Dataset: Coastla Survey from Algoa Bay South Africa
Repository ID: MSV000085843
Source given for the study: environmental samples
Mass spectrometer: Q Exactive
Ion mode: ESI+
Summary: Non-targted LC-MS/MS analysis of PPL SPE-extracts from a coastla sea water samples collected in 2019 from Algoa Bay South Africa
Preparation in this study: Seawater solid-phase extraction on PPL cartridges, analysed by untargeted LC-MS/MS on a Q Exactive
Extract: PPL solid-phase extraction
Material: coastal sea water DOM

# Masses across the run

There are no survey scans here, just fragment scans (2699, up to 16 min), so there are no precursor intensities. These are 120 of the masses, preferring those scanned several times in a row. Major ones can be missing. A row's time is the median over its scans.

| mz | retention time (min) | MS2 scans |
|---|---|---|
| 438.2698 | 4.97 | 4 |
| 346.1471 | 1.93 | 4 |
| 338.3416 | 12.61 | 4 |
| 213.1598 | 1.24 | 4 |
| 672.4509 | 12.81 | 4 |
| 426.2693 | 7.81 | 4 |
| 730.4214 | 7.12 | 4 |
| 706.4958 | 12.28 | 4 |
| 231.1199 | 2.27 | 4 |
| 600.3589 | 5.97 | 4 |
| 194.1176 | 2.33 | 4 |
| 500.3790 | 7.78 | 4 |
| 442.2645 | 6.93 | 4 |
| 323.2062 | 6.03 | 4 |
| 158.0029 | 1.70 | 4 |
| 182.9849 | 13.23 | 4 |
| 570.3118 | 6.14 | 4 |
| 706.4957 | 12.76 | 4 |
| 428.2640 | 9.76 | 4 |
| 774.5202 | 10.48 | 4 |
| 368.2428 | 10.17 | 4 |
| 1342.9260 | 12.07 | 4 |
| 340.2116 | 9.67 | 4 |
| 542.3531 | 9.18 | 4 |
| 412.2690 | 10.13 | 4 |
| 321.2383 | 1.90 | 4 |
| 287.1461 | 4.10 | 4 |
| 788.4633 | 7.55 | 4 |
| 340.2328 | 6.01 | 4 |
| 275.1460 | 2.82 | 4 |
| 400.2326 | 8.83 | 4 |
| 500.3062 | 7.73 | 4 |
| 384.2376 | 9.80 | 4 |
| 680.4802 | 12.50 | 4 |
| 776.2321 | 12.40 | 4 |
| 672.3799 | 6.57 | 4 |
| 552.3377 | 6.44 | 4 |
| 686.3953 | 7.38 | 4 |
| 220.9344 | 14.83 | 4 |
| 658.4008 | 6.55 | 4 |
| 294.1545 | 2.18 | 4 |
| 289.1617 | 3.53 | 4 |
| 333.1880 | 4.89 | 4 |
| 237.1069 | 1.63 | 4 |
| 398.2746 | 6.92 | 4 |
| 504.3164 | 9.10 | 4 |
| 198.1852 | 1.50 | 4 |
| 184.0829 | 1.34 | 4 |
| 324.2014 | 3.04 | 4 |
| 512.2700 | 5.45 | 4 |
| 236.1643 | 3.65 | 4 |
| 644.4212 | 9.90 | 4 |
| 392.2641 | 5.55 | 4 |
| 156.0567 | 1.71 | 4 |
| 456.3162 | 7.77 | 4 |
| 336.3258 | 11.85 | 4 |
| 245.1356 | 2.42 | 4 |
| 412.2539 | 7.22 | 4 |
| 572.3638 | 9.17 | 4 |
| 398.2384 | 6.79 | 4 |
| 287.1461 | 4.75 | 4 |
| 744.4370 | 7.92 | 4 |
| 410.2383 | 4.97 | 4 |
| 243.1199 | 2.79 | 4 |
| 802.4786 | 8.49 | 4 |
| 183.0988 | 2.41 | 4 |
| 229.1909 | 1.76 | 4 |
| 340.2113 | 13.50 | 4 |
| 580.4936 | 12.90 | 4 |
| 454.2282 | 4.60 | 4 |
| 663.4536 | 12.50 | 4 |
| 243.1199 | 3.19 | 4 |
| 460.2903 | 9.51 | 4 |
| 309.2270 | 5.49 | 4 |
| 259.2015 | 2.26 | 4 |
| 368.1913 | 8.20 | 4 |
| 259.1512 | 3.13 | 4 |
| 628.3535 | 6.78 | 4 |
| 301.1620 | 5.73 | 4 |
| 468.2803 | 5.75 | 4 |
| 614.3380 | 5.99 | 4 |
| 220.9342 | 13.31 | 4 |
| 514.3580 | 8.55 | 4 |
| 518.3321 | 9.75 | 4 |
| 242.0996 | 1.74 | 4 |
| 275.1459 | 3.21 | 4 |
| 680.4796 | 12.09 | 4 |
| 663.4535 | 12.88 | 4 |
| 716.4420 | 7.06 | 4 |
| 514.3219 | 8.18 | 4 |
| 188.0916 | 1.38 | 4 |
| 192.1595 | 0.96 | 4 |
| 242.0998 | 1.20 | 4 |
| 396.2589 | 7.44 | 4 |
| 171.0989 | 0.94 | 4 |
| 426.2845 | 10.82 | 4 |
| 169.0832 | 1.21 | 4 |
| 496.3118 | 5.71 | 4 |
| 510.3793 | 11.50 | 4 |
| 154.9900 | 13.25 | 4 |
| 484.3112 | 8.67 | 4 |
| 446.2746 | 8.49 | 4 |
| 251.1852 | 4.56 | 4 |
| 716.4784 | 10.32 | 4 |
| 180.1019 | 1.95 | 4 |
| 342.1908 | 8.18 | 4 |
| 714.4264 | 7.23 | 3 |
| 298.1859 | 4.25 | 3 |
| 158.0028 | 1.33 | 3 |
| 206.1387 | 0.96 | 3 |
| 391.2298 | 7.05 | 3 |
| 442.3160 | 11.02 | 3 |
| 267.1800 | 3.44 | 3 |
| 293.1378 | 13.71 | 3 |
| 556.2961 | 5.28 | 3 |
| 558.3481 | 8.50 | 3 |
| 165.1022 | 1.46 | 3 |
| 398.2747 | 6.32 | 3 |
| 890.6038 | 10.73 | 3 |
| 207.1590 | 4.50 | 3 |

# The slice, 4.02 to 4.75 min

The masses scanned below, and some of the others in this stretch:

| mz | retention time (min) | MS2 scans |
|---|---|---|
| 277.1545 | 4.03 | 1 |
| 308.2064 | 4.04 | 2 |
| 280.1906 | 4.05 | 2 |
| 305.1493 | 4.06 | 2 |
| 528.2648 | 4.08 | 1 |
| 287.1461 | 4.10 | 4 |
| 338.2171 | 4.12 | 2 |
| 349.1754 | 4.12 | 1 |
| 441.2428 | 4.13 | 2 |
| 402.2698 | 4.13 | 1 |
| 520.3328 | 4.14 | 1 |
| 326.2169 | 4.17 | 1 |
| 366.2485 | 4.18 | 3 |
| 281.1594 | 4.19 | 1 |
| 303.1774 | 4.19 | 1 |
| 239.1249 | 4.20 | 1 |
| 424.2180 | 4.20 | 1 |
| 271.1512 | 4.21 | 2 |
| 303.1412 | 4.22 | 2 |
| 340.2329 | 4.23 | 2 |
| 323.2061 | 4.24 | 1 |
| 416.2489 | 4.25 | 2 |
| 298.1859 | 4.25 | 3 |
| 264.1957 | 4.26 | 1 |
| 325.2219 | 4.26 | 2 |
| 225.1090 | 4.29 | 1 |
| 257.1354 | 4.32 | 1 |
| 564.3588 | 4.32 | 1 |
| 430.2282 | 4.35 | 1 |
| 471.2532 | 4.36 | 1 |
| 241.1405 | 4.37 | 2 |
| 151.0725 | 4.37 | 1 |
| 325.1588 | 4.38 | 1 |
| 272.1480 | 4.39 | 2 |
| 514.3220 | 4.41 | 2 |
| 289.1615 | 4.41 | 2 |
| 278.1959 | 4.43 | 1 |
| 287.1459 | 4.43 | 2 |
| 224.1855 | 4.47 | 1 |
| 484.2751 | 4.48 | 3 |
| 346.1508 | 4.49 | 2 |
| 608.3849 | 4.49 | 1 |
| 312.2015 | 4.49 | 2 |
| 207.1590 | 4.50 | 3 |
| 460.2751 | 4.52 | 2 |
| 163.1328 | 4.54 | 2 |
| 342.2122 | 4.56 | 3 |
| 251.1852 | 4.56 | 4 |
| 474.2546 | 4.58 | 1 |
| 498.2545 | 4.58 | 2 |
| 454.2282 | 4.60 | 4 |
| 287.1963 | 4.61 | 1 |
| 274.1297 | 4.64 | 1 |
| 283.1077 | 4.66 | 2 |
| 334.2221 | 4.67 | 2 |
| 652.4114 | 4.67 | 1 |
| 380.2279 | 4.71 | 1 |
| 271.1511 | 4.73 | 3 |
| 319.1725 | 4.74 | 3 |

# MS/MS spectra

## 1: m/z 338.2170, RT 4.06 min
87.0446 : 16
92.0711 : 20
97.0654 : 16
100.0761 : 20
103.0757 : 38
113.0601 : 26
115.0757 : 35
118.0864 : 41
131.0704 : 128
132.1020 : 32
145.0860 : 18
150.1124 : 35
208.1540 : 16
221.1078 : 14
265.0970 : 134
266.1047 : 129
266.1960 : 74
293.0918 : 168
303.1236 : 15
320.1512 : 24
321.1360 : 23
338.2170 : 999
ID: Ion formula C15H32NO7+; adduct and structure open. A better scan would help confirm this.

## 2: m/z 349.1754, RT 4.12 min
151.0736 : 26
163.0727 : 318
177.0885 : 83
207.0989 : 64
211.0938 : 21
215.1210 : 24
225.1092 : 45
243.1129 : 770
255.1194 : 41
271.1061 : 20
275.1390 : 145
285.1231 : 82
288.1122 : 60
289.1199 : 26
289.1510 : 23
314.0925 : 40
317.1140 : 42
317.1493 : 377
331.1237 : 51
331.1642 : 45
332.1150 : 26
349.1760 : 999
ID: C18H25N2O5+; most likely C18H24N2O5 as [M+H]+. No structure assigned.
Assigned peaks:
349.1760 C18H25N2O5+ precursor
317.1493 C17H21N2O4+
285.1231 C16H17N2O3+
275.1390 C15H19N2O3+
243.1129 C14H15N2O2+
207.0989 C7H15N2O5+

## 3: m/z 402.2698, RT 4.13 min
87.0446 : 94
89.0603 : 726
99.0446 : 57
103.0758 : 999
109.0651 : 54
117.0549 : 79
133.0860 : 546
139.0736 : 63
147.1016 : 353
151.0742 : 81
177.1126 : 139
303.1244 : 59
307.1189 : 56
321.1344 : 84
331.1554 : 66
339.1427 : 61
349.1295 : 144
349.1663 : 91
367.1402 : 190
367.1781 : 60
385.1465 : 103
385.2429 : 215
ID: [M+NH4]+ of C17H36O9; a weak lead is COCCOCCOCCOCCOCCOCCOCCOCCO or something close to it.
Assigned peaks:
385.2429 C17H37O9+
177.1126 C8H17O4+
147.1016 C7H15O3+
133.0860 C6H13O3+
117.0549 C5H9O3+
109.0651 C7H9O+
103.0758 C5H11O2+
99.0446 C5H7O2+
89.0603 C4H9O2+
87.0446 C4H7O2+
Candidates for C17H36O9 [M+NH4]+, with the chance of each:
COCCOCCOCCOCCOCCOCCOCCOCCO: 36%
something else: 64%

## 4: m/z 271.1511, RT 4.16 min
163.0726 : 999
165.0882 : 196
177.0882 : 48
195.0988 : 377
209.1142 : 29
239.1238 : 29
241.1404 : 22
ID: Ion formula probably C10H19N6O3+. Another ion of the same compound would help confirm this.

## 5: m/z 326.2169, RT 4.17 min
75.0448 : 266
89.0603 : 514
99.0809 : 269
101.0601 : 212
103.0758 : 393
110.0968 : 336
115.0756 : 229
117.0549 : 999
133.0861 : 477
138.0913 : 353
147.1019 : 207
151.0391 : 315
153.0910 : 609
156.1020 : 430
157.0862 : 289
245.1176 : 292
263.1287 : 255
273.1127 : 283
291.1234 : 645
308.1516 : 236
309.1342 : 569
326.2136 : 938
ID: Small ions: 147.1019 C7H15O3+, 133.0861 C6H13O3+, 117.0549 C5H9O3+, 115.0756 C6H11O2+, 110.0968 C7H12N+, 103.0758 C5H11O2+, 101.0601 C5H9O2+, 99.0809 C6H11O+, 89.0603 C4H9O2+. No confident formula. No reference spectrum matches.

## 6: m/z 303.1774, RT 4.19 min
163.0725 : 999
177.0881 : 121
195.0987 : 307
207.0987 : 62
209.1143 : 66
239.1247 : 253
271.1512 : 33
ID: Ion formula probably C11H23N6O4+.
Assigned peaks:
239.1247 C9H15N6O2+
209.1143 C8H13N6O+
207.0987 C8H11N6O+
177.0881 C6H13N2O4+

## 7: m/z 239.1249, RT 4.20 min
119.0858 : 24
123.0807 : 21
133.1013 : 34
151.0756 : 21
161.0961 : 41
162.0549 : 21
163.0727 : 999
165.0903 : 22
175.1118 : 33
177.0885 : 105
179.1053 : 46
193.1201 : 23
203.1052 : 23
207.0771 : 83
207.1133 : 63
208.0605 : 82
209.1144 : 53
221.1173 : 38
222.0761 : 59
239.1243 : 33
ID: Ion formula probably C11H20NaO4+. This spectrum alone may not be enough to confirm it.
Assigned peaks:
239.1243 C11H20NaO4+ precursor
209.1144 C10H18NaO3+
179.1053 C9H16NaO2+
177.0885 C9H14NaO2+
163.0727 C8H12NaO2+
161.0961 C11H13O+

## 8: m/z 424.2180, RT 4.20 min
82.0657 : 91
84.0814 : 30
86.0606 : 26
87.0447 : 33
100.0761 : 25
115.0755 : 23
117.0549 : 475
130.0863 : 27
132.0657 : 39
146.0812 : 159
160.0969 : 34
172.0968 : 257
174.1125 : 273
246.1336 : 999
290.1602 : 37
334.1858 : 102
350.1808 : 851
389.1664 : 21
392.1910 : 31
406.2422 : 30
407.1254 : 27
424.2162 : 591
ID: Ion formula probably C18H34NO10+.
Assigned peaks:
424.2162 C18H34NO10+ precursor
350.1808 C15H28NO8+
334.1858 C15H28NO7+
246.1336 C11H20NO5+
174.1125 C8H16NO3+
172.0968 C8H14NO3+
146.0812 C6H12NO3+
117.0549 C5H9O3+
82.0657 C5H8N+

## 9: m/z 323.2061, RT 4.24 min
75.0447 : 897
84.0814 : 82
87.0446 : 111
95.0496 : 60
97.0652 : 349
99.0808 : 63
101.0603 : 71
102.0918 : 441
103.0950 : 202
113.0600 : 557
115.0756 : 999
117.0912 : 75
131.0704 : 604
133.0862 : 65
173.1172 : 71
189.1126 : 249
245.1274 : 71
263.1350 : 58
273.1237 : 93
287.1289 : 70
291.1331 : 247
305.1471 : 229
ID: C15H31O7+; most likely C15H30O7 as [M+H]+. No structure assigned.
Assigned peaks:
189.1126 C9H17O4+
173.1172 C9H17O3+
133.0862 C6H13O3+
131.0704 C6H11O3+
117.0912 C6H13O2+
115.0756 C6H11O2+
113.0600 C6H9O2+
101.0603 C5H9O2+
99.0808 C6H11O+
97.0652 C6H9O+
95.0496 C6H7O+
87.0446 C4H7O2+
75.0447 C3H7O2+

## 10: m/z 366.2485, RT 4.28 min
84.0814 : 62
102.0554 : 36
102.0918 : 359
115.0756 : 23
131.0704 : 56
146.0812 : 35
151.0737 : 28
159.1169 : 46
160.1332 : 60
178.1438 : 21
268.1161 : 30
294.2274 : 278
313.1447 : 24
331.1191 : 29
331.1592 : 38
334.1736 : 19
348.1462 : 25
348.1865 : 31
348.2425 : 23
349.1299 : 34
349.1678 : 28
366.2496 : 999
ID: Ion formula probably C17H36NO7+.
Assigned peaks:
366.2496 C17H36NO7+ precursor
294.2274 C14H32NO5+
178.1438 C8H20NO3+
160.1332 C8H18NO2+
159.1169 C12H15+
146.0812 C6H12NO3+
131.0704 C6H11O3+
115.0756 C6H11O2+
102.0918 C5H12NO+
102.0554 C4H8NO2+
84.0814 C5H10N+

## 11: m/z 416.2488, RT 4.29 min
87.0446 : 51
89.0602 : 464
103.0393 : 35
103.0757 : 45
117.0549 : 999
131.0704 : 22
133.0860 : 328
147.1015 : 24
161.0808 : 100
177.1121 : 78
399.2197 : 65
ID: [M+NH4]+ of C17H34O10; a weak lead is COC(=O)COCCOCCOCCOCCOCCOCCOCCO or something close to it.
Assigned peaks:
177.1121 C8H17O4+
161.0808 C7H13O4+
133.0860 C6H13O3+
117.0549 C5H9O3+
103.0757 C5H11O2+
89.0602 C4H9O2+
87.0446 C4H7O2+
Candidates for C17H34O10 [M+NH4]+, with the chance of each:
COC(=O)COCCOCCOCCOCCOCCOCCOCCO: 38%
something else: 62%

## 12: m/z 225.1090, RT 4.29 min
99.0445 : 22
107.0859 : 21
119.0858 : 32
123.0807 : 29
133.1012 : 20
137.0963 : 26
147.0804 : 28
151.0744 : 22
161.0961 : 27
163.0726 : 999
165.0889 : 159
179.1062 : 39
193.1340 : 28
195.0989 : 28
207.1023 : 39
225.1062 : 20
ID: Ion formula probably C10H18NaO4+. This spectrum alone may not be enough to confirm it.
Assigned peaks:
165.0889 C8H14NaO2+
163.0726 C8H12NaO2+

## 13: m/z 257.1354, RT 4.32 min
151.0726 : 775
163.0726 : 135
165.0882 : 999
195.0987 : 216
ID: Ion formula probably C9H17N6O3+.
Assigned peaks:
195.0987 C7H11N6O+
165.0882 C6H9N6+
163.0726 C6H7N6+
Candidates for C9H16N6O3 [M+H]+, with the chance of each:
COCNc1nc(NCC=O)nc(NCOC)n1: 11%
N-[4,6-bis(methoxymethylamino)-1,3,5-triazin-2-yl]acetamide, COCNc1nc(NCOC)nc(NC(C)=O)n1: 5%
something else: 84%

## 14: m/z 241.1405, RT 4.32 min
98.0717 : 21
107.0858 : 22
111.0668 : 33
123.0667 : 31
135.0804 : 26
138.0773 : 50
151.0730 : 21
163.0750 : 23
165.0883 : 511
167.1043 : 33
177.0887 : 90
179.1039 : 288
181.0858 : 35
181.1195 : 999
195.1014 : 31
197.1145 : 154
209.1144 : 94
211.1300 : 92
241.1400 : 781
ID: Mass differences fit C2H4O2 to 181.1195. Candidate ion formulas, none certain: C9H17N6O2+ 0.83. The first would be C9H16N6O2 as [M+H]+. Assuming C9H17N6O2+: fragment formulas: 211.1300 C8H15N6O+, 209.1144 C8H13N6O+, 197.1145 C7H13N6O+, 181.1195 C7H13N6+, 179.1039 C7H11N6+, 177.0887 C7H9N6+, 165.0883 C6H9N6+, 138.0773 C5H8N5+. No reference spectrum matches. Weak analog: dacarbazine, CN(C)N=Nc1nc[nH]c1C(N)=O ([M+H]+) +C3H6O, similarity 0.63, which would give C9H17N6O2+.

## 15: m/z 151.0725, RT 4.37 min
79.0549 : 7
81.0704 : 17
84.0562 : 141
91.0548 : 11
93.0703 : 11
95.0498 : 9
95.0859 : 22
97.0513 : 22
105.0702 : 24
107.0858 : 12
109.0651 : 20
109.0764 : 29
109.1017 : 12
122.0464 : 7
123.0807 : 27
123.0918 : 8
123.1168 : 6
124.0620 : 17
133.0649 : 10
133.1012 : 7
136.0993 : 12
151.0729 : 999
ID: Ion formula probably C5H7N6+. May be an in-source fragment.
Assigned peaks:
151.0729 C5H7N6+ precursor
84.0562 C3H6N3+

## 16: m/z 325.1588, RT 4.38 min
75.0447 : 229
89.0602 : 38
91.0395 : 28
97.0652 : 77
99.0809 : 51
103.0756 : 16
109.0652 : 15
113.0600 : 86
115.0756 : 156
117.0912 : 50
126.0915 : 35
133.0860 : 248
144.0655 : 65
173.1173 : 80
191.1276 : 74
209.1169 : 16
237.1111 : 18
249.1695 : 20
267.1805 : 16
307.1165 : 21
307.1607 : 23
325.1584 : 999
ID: [M+Na]+ of C11H22N6O4; a weak lead is COCN(COC)c1nc(N)nc(N(COC)COC)n1 or something close to it. Another ion of the same compound would help confirm this.
Assigned peaks:
325.1584 C11H22N6NaO4+ precursor
144.0655 C6H10NO3+
133.0860 C6H13O3+
126.0915 C7H12NO+
117.0912 C6H13O2+
115.0756 C6H11O2+
113.0600 C6H9O2+
109.0652 C7H9O+
103.0756 C5H11O2+
99.0809 C6H11O+
97.0652 C6H9O+
91.0395 C3H7O3+
89.0602 C4H9O2+
75.0447 C3H7O2+

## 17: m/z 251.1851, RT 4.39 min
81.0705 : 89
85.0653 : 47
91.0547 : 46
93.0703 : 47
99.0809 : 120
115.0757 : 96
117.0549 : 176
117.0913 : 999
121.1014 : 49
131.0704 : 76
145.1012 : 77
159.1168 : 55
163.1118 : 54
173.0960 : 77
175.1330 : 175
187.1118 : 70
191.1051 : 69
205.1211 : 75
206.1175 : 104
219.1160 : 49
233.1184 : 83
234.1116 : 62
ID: Candidate ion formulas, none certain: C12H27O5+ 0.63. The first would be C12H26O5 as [M+H]+. Assuming C12H27O5+: peaks explained: 175.1330 C9H19O3+, 163.1118 C11H15O+, 131.0704 C6H11O3+, 121.1014 C9H13+, 117.0913 C6H13O2+, 117.0549 C5H9O3+, 115.0757 C6H11O2+, 99.0809 C6H11O+, 93.0703 C7H9+, 91.0547 C7H7+, 85.0653 C5H9O+, 81.0705 C6H9+. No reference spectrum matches.

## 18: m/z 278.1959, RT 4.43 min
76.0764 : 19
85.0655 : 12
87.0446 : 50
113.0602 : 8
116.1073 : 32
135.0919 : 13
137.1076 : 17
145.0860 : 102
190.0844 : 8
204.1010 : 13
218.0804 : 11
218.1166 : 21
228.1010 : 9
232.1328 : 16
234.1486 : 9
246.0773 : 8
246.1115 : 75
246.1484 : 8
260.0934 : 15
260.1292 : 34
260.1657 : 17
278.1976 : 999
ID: Ion formula probably C13H28NO5+. This spectrum alone may not be enough to confirm it.

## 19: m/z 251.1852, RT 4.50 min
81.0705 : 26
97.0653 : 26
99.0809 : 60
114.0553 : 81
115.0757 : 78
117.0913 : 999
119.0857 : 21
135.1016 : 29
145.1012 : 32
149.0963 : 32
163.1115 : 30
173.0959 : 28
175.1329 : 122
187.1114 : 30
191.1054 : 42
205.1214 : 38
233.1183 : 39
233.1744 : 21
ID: C12H27O5+; most likely C12H26O5 as [M+H]+. No structure assigned.
Assigned peaks:
175.1329 C9H19O3+
117.0913 C6H13O2+
115.0757 C6H11O2+
99.0809 C6H11O+

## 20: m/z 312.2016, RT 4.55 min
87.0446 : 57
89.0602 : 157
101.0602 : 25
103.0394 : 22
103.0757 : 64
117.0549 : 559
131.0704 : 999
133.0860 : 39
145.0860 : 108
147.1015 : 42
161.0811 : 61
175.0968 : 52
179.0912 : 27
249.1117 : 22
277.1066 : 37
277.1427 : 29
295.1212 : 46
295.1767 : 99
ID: C13H30NO7+; most likely C13H26O7 as [M+NH4]+. No structure assigned. Likely class: Carboxylic acids and derivatives.
Assigned peaks:
161.0811 C7H13O4+
147.1015 C7H15O3+
145.0860 C7H13O3+
131.0704 C6H11O3+
117.0549 C5H9O3+
103.0757 C5H11O2+
89.0602 C4H9O2+
87.0446 C4H7O2+
Candidates for C13H26O7 [M+NH4]+, with the chance of each:
COCCOCCOCCOCCOCCC(=O)OC: 13%
CCOC(=O)COCCOCCOCCOCCOC: 3%
something else: 84%

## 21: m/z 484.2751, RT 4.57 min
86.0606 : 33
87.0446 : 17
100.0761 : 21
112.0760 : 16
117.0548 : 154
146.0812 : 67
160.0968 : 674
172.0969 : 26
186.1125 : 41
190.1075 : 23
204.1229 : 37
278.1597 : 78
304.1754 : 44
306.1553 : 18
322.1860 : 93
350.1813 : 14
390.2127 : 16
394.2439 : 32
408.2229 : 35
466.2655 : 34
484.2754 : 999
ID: Ion formula C21H42NO11+; adduct and structure open. Likely class: Carboxylic acids and derivatives.
Assigned peaks:
484.2754 C21H42NO11+ precursor
466.2655 C21H40NO10+
408.2229 C18H34NO9+
394.2439 C18H36NO8+
322.1860 C14H28NO7+
304.1754 C14H26NO6+
278.1597 C12H24NO6+
204.1229 C9H18NO4+
186.1125 C9H16NO3+
160.0968 C7H14NO3+
146.0812 C6H12NO3+
117.0548 C5H9O3+
86.0606 C4H8NO+

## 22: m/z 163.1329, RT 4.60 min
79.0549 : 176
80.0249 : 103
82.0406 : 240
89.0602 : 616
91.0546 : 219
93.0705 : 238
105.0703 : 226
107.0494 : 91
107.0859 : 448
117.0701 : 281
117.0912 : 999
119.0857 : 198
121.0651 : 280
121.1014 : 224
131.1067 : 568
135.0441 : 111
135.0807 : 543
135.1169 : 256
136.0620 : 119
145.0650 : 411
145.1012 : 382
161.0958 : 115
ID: C8H19O3+; most likely C8H18O3 as [M+H]+. No structure assigned.

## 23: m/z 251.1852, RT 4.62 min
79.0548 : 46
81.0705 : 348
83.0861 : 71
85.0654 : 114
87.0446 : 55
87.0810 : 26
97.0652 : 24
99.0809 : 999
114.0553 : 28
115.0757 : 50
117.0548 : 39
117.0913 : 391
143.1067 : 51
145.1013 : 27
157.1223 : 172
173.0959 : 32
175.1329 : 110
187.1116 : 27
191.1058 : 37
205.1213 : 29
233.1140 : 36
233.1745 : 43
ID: C12H27O5+; most likely C12H26O5 as [M+H]+. No structure assigned.
Assigned peaks:
233.1745 C12H25O4+
175.1329 C9H19O3+
157.1223 C9H17O2+
117.0913 C6H13O2+
115.0757 C6H11O2+
99.0809 C6H11O+
87.0446 C4H7O2+
85.0654 C5H9O+
83.0861 C6H11+
81.0705 C6H9+
79.0548 C6H7+

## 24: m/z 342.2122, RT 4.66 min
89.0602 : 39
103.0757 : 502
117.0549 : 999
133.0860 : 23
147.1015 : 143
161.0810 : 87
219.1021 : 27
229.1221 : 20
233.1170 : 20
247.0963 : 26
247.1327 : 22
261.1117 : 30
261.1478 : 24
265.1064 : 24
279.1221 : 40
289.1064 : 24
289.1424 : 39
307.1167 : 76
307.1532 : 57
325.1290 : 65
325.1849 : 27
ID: C14H32NO8+; most likely C14H28O8 as [M+NH4]+. No structure assigned. Likely class: Carboxylic acids and derivatives.
Assigned peaks:
161.0810 C7H13O4+
147.1015 C7H15O3+
117.0549 C5H9O3+
103.0757 C5H11O2+
Candidates for C14H28O8 [M+NH4]+, with the chance of each:
COCCOCCOCCOCCOCCOCC(=O)OC: 44%
something else: 56%

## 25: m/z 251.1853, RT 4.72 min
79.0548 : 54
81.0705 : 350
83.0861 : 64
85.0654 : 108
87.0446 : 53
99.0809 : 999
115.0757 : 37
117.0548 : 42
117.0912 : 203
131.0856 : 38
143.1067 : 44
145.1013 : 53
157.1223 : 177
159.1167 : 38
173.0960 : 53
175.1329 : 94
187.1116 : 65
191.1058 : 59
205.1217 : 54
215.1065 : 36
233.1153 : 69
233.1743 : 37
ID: C12H27O5+; most likely C12H26O5 as [M+H]+. No structure assigned.
Assigned peaks:
175.1329 C9H19O3+
157.1223 C9H17O2+
117.0912 C6H13O2+
117.0548 C5H9O3+
99.0809 C6H11O+
87.0446 C4H7O2+
85.0654 C5H9O+
83.0861 C6H11+
81.0705 C6H9+
79.0548 C6H7+

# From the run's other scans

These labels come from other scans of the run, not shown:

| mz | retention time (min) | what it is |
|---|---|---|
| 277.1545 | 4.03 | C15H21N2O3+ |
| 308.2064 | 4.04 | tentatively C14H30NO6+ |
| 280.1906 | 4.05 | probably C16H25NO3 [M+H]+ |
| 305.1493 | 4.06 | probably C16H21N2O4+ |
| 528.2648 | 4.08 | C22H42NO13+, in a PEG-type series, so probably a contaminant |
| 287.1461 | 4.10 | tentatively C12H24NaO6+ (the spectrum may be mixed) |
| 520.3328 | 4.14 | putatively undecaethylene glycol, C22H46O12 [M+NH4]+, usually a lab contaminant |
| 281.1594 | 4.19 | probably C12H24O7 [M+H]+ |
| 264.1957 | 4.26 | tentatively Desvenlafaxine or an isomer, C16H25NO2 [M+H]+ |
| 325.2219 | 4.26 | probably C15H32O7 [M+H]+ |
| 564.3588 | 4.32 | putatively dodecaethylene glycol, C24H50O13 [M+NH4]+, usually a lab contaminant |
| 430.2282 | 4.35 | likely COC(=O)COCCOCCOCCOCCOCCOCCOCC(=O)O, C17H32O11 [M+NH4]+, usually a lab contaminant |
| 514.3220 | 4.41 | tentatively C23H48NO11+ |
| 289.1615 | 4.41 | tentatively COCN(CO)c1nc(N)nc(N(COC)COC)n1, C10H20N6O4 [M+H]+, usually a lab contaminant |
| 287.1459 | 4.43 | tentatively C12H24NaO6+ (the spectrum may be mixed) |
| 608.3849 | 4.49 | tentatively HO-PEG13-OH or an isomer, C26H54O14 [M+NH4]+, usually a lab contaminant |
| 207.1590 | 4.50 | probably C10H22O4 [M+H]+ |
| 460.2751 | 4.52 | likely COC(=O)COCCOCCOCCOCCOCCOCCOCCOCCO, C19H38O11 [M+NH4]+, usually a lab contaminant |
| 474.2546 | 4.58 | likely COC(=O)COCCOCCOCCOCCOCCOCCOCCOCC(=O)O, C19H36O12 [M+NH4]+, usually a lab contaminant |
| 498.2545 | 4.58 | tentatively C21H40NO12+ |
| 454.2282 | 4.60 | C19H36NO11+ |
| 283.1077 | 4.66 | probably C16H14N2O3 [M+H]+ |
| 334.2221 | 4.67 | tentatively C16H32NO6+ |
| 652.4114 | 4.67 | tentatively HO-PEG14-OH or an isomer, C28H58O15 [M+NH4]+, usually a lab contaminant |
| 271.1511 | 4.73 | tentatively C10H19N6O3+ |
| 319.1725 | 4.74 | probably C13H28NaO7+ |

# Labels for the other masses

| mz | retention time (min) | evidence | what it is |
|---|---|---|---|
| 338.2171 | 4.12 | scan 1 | probably C15H32NO7+ |
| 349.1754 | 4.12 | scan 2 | probably C18H24N2O5 [M+H]+ |
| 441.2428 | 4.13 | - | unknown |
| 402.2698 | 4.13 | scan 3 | tentatively COCCOCCOCCOCCOCCOCCOCCOCCO or an isomer, C17H36O9 [M+NH4]+, usually a lab contaminant |
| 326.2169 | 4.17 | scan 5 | unknown |
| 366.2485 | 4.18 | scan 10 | tentatively C17H36NO7+ |
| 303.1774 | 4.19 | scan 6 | tentatively C11H23N6O4+ |
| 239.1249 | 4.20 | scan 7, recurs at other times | tentatively C11H20NaO4+ (perhaps background, or a peak's tail) |
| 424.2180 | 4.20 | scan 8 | tentatively C18H34NO10+ |
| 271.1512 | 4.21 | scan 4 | tentatively C10H19N6O3+ |
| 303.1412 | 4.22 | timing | probably [M+Na]+ of the molecule that gives 281.1594 (C12H24O7) |
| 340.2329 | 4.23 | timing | probably [M+NH4]+ of the molecule that gives 323.2061 (C15H30O7) |
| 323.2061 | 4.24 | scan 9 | probably C15H30O7 [M+H]+ |
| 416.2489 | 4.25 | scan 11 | tentatively COC(=O)COCCOCCOCCOCCOCCOCCOCCO or an isomer, C17H34O10 [M+NH4]+, usually a lab contaminant |
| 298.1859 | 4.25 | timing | probably [M+NH4]+ of the molecule that gives 281.1594 (C12H24O7) |
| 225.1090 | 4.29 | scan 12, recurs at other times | tentatively C10H18NaO4+ (perhaps background, or a peak's tail) |
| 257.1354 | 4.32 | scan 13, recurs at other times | tentatively C9H17N6O3+ (perhaps background, or a peak's tail) |
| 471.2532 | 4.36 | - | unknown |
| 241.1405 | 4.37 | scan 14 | unknown |
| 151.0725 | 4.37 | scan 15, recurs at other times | tentatively C5H7N6+ (perhaps background, or a peak's tail) |
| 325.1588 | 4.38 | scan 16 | tentatively COCN(COC)c1nc(N)nc(N(COC)COC)n1 or an isomer, C11H22N6O4 [M+Na]+, usually a lab contaminant |
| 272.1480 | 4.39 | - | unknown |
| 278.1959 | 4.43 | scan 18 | tentatively C13H28NO5+ |
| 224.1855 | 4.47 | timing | probably [M+NH4]+ of the molecule that gives 207.1590 (C10H22O4) |
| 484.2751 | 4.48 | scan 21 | C21H42NO11+ |
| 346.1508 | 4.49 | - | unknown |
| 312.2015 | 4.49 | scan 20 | probably C13H26O7 [M+NH4]+, in a PEG-type series, so probably a contaminant |
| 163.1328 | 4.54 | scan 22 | probably C8H18O3 [M+H]+ |
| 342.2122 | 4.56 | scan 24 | probably C14H28O8 [M+NH4]+ |
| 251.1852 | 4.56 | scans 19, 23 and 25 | probably C12H26O5 [M+H]+ |
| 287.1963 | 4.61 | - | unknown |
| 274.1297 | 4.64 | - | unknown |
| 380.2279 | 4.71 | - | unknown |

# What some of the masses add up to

- At 4.19 min, 3 masses probably come from one molecule, C12H24O7: 281.1594 [M+H]+, 303.1412 [M+Na]+ and 298.1859 [M+NH4]+.
- At 4.24 min, 2 masses probably come from one molecule, C15H30O7: 323.2061 [M+H]+ and 340.2329 [M+NH4]+.
- At 4.50 min, 2 masses probably come from one molecule, C10H22O4: 207.1590 [M+H]+ and 224.1855 [M+NH4]+.